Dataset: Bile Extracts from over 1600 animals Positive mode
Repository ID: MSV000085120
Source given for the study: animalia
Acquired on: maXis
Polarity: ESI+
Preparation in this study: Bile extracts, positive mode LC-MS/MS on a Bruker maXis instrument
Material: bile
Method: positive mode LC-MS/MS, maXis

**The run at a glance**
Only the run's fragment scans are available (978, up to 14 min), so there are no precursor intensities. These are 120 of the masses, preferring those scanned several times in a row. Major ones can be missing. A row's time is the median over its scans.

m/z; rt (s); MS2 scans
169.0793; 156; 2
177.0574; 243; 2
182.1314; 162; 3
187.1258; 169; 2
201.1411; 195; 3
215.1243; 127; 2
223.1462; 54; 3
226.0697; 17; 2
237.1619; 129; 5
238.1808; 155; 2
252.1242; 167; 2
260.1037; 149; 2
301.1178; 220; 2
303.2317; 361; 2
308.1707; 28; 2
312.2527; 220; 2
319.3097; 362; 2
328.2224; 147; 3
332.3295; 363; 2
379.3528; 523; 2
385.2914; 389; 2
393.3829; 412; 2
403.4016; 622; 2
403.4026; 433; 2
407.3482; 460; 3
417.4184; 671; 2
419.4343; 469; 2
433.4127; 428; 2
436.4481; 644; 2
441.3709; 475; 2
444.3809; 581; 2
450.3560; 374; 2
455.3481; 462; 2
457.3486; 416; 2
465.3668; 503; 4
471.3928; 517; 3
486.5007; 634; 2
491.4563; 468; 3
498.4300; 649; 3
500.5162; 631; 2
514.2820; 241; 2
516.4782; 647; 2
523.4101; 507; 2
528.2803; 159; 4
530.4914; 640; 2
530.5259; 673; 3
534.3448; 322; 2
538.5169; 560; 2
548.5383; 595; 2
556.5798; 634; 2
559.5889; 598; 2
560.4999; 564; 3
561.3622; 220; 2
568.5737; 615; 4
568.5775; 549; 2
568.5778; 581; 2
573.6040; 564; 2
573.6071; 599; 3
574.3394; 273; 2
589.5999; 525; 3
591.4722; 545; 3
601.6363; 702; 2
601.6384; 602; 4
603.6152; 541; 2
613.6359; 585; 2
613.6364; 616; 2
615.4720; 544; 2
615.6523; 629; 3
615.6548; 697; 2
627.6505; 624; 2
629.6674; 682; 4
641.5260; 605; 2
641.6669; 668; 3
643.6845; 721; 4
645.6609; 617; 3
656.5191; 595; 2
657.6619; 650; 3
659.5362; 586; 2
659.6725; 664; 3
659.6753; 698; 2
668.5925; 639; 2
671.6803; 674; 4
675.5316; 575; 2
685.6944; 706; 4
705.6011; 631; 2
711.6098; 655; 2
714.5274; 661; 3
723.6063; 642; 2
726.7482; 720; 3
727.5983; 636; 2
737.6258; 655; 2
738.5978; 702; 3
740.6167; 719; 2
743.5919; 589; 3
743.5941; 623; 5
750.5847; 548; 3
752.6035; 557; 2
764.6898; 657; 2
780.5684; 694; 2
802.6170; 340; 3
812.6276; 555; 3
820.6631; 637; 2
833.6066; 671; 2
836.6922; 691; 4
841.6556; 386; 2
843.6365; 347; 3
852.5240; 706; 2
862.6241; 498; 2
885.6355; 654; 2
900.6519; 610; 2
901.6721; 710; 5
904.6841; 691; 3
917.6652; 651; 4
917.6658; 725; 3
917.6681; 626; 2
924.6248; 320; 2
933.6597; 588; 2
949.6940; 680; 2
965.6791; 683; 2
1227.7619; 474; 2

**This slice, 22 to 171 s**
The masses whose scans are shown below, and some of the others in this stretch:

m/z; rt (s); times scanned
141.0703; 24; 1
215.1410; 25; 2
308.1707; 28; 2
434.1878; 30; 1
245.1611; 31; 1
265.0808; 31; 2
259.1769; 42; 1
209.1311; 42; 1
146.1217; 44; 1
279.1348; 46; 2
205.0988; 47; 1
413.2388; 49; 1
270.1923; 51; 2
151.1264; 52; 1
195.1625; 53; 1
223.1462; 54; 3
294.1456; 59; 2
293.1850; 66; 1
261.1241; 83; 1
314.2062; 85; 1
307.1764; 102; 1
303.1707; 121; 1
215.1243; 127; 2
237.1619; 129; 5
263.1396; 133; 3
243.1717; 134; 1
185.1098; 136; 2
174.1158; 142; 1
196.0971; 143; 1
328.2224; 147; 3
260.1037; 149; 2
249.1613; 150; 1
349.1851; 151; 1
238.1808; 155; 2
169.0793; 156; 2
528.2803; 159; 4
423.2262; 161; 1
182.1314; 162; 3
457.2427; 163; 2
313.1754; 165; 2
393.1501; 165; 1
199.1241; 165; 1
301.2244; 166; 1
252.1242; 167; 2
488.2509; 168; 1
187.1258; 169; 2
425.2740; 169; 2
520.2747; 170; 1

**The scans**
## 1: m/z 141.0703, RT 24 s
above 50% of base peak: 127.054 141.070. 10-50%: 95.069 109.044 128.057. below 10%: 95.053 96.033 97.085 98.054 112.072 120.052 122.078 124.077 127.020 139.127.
Neutral losses: CH4O to 109.044. Fragments with one fitting formula: 127.054 C10H7+. Ranked ion formulas (unconfirmed): C11H9+ 0.23. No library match.

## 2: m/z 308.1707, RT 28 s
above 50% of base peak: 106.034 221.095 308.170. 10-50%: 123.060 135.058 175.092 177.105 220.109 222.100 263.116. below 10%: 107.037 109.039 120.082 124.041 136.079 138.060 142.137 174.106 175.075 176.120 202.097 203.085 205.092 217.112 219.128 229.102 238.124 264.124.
Neutral losses: C2H7N to 263.116. Fragments with one fitting formula: 124.041 C6H6NO2+, 120.082 C8H10N+, 109.039 C5H5N2O+. No formula scored well. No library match.

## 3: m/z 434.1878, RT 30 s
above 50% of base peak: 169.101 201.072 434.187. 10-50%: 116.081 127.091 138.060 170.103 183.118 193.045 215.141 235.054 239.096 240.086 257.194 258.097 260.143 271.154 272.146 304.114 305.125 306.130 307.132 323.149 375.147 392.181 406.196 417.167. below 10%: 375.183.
C17H32N5O4S2+; most likely C17H31N5O4S2 as [M+H]+. No structure assigned. A better scan would help confirm this. (p = 0.81).
Fragment ions:
  116.081: C4H10N3O+
  138.060: C4H12NO2S+
  169.101: C13H13+
  201.072: C13H13S+
  215.141: C13H17N3+•
  235.054: C11H11N2O2S+
  239.096: C10H15N4OS+
  260.143: C11H22N3O2S+
  272.146: C11H20N4O4+•
  305.125: C14H25O3S2+
  306.130: C12H24N3O2S2+
  323.149: C16H25N3S2+•
  392.181: C15H30N5O3S2+ loss of C2H2O
  406.196: C16H32N5O3S2+ loss of CO
  434.187: C17H32N5O4S2+ (precursor)

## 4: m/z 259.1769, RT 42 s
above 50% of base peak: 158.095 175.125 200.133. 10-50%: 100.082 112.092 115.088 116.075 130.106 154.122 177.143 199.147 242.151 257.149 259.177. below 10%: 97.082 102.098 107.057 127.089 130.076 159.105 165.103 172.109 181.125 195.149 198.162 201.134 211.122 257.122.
C11H23N4O3+; most likely C11H22N4O3 as [M+H]+. No structure assigned. Some main peaks are unassigned, so the spectrum may be mixed.

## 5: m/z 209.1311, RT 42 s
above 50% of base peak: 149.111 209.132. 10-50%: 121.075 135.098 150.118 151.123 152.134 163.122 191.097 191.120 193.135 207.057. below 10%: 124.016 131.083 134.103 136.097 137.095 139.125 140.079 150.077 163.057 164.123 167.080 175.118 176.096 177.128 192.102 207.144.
Neutral losses: C2H4O2 to 149.111. No formula scored well. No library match.

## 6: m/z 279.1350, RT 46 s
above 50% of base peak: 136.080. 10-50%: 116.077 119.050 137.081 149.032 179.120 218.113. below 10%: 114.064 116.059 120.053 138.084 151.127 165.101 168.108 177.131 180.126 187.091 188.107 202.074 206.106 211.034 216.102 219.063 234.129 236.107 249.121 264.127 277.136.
Composition C14H19N2O4+; not identified further. A better scan would help confirm this. Some main peaks are unassigned, so the spectrum may be mixed.

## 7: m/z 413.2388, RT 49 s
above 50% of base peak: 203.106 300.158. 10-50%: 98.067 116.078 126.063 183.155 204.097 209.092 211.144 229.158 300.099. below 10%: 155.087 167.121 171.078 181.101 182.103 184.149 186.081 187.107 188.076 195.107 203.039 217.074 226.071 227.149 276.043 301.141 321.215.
Best ion formula, uncertain: C19H33N4O6+. (p = 0.56).
Fragment ions:
  181.101: C14H13+
  182.103: C6H16NO5+
  187.107: C8H15N2O3+
  204.097: C7H14N3O4+
  209.092: C10H13N2O3+
  211.144: C11H19N2O2+
  226.071: C10H12NO5+
  227.149: C10H19N4O2+

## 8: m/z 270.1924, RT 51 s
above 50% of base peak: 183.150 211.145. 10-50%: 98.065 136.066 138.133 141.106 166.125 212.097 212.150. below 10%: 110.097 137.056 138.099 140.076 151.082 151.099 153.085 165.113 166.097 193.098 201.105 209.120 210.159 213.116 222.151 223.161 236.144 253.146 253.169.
C12H24N5O2+; most likely C12H23N5O2 as [M+H]+. No structure assigned. (p = 0.79). Class: Carboxylic acids and derivatives.
Chance of each structure for C12H23N5O2 [M+H]+:
  cyclo(L-Leu-Arg), CC(C)CC1NC(=O)C(CCCNC(=N)N)NC1=O: 0.35
  CCC(C)C1NC(=O)C(CCCNC(=N)N)NC1=O (in silico): 0.06
  other: 0.59
Fragment ions:
  110.097: C7H12N+
  165.113: C8H13N4+
  166.097: C8H12N3O+
  183.150: C10H19N2O+ loss of C2H5N3O
  210.159: C11H20N3O+ loss of CH4N2O
  211.145: C11H19N2O2+ loss of CH5N3

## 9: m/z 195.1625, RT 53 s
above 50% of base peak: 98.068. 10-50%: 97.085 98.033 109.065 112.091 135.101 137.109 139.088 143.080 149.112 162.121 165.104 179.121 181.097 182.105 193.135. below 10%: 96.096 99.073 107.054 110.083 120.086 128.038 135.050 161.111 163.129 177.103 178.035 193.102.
Fragments with one fitting formula: 137.109 C8H13N2+. No formula scored well. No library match.

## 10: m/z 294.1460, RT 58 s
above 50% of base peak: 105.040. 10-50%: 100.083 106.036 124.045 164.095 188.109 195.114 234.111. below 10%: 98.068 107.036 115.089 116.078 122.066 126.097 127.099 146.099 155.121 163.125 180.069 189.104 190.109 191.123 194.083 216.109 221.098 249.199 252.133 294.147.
Best ion formula, uncertain: C14H20N3O4+. A better scan would help confirm this.

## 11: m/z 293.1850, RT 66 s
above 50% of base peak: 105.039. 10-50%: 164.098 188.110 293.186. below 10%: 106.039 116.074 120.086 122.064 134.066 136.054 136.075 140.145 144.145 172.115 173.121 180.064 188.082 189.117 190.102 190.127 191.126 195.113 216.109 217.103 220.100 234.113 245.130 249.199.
Best ion formula, uncertain: C16H25N2O3+. Some main peaks are unassigned, so the spectrum may be mixed.

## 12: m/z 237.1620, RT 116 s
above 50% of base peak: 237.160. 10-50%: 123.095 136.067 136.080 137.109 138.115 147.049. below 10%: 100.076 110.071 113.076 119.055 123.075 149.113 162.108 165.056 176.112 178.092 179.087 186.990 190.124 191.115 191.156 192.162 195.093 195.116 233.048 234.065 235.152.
Neutral losses: C3H6 to 195.116, CH2O2 to 191.156. No formula scored well. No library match.

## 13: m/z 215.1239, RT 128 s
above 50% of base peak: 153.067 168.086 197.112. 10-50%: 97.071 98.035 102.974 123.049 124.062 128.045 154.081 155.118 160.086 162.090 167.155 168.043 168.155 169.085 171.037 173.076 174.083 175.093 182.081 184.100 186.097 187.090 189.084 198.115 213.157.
Neutral losses: C3H9NO2 to 124.062. Fragments with one fitting formula: 167.155 C10H19N2+. No formula scored well. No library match.

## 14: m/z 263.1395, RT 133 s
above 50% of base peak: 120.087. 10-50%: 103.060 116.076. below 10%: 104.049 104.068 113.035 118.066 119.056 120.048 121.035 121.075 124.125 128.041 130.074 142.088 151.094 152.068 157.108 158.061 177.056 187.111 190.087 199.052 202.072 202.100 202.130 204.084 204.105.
Best ion formula, uncertain: C14H19N2O3+. A better scan would help confirm this. Some main peaks are unassigned, so the spectrum may be mixed.

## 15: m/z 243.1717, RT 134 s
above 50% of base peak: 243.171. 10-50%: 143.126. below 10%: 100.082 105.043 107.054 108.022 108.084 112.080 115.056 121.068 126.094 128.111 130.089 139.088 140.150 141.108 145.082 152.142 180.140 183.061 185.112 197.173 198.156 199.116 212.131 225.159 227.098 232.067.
Neutral losses: CH5N to 212.131. No formula scored well. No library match.

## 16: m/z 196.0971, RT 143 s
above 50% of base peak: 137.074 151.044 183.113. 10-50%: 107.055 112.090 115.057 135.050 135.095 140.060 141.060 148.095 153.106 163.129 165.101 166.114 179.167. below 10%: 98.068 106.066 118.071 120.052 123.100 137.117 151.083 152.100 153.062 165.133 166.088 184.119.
Neutral losses: CH4S to 148.095. Fragments with one fitting formula: 106.066 C7H8N+. No formula scored well. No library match.

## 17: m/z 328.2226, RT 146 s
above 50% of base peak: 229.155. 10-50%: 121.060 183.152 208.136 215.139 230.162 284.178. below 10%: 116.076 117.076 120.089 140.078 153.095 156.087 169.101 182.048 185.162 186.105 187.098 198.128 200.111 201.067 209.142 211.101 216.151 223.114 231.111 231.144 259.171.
Best ion formula, uncertain: C16H30N3O4+. (p = 0.56).
Chance of each structure for C16H29N3O4 [M+H]+:
  Diprotin B, CC(C)CC(NC(=O)C1CCCN1C(=O)C(N)C(C)C)C(=O)O: 0.22
  CC(C)C(N)C(=O)N1CCC(C(=O)NC(C(=O)O)C(C)C)CC1: 0.10
  CC(NC(=O)C1CCC(CNC(=O)C(N)C(C)C)CC1)C(=O)O: 0.06
  CCC(C)C(NC(=O)C1CCCN1C(=O)C(N)C(C)C)C(=O)O: 0.05
  other: 0.57
Fragment ions:
  121.060: C3H9N2O3+
  169.101: C13H13+
  187.098: C9H15O4+
  198.128: C14H16N+
  215.139: C10H19N2O3+
  229.155: C11H21N2O3+ loss of C5H9NO

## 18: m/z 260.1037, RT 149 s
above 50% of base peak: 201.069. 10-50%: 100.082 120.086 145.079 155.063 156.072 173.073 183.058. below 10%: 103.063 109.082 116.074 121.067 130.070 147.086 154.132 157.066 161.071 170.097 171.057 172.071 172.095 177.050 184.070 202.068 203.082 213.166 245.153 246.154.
Best ion formula, uncertain: C13H14N3O3+. A better scan would help confirm this. Some main peaks are unassigned, so the spectrum may be mixed.

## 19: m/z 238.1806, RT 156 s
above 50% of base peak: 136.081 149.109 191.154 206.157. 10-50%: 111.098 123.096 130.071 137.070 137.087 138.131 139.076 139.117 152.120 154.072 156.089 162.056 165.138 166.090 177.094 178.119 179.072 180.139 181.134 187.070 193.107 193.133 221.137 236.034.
No formula scored well. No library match.

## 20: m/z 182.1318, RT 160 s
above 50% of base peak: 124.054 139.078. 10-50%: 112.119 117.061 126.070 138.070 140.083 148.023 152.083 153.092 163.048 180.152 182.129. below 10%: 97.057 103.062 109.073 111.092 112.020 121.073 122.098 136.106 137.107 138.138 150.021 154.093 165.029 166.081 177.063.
Neutral losses: C4H8 to 126.070. No formula scored well. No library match.

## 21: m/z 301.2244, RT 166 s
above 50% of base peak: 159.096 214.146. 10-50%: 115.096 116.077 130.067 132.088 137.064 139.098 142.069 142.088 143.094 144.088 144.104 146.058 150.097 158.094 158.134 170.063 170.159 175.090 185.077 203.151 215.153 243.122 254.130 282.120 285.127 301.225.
No formula scored well. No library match.

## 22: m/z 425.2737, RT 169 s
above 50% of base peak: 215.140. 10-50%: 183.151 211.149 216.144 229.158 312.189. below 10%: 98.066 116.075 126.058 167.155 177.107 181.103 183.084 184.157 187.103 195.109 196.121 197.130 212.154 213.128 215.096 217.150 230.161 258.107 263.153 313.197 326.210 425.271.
C21H37N4O5+; most likely C21H36N4O5 as [M+H]+. No structure assigned. (p = 0.93). Class: Polypeptides.
Chance of each structure for C21H36N4O5 [M+H]+:
  CCC(C)C(N)C(=O)N1CCCC1C(=O)N1CCCC1C(=O)NC(C(=O)O)C(C)C (in silico): 0.09
  CC(C)CC(N)C(=O)N1CCCC1C(=O)N1CCCC1C(=O)NC(C(=O)O)C(C)C (in silico): 0.05
  other: 0.86
Fragment ions:
  195.109: C5H15N4O4+
  211.149: C16H19+
  215.140: C10H19N2O3+
  229.158: C16H21O+

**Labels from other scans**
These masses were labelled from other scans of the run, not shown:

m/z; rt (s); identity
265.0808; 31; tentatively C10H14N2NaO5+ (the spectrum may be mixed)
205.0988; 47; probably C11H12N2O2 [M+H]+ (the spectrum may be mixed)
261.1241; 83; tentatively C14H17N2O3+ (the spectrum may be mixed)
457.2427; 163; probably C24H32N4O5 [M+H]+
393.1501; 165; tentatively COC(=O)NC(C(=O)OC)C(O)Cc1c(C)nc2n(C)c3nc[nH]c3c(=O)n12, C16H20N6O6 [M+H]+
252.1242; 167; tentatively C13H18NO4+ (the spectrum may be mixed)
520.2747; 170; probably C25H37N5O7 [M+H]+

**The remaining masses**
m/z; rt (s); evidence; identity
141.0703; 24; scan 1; not assigned
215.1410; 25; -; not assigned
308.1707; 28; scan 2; not assigned
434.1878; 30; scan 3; probably C17H31N5O4S2 [M+H]+
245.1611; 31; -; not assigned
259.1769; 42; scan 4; probably C11H22N4O3 [M+H]+ (the spectrum may be mixed)
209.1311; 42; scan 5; not assigned
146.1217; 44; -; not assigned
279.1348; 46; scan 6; probably C14H19N2O4+ (the spectrum may be mixed)
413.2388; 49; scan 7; tentatively C19H33N4O6+
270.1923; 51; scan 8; probably C12H23N5O2 [M+H]+
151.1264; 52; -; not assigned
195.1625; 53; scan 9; not assigned
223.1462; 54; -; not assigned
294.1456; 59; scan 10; tentatively C14H20N3O4+
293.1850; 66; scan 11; tentatively C16H25N2O3+ (the spectrum may be mixed)
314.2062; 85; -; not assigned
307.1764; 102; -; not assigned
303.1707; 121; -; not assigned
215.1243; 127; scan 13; not assigned
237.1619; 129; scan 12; not assigned
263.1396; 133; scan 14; tentatively C14H19N2O3+ (the spectrum may be mixed)
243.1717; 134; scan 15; not assigned
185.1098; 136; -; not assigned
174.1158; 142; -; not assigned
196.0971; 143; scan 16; not assigned
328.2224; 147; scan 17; tentatively C16H30N3O4+
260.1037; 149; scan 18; tentatively C13H14N3O3+ (the spectrum may be mixed)
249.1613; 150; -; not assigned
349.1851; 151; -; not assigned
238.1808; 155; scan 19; not assigned
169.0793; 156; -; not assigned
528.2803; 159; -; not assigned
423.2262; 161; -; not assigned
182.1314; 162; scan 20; not assigned
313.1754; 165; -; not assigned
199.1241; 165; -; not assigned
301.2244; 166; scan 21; not assigned
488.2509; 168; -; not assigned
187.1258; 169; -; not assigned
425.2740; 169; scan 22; probably C21H36N4O5 [M+H]+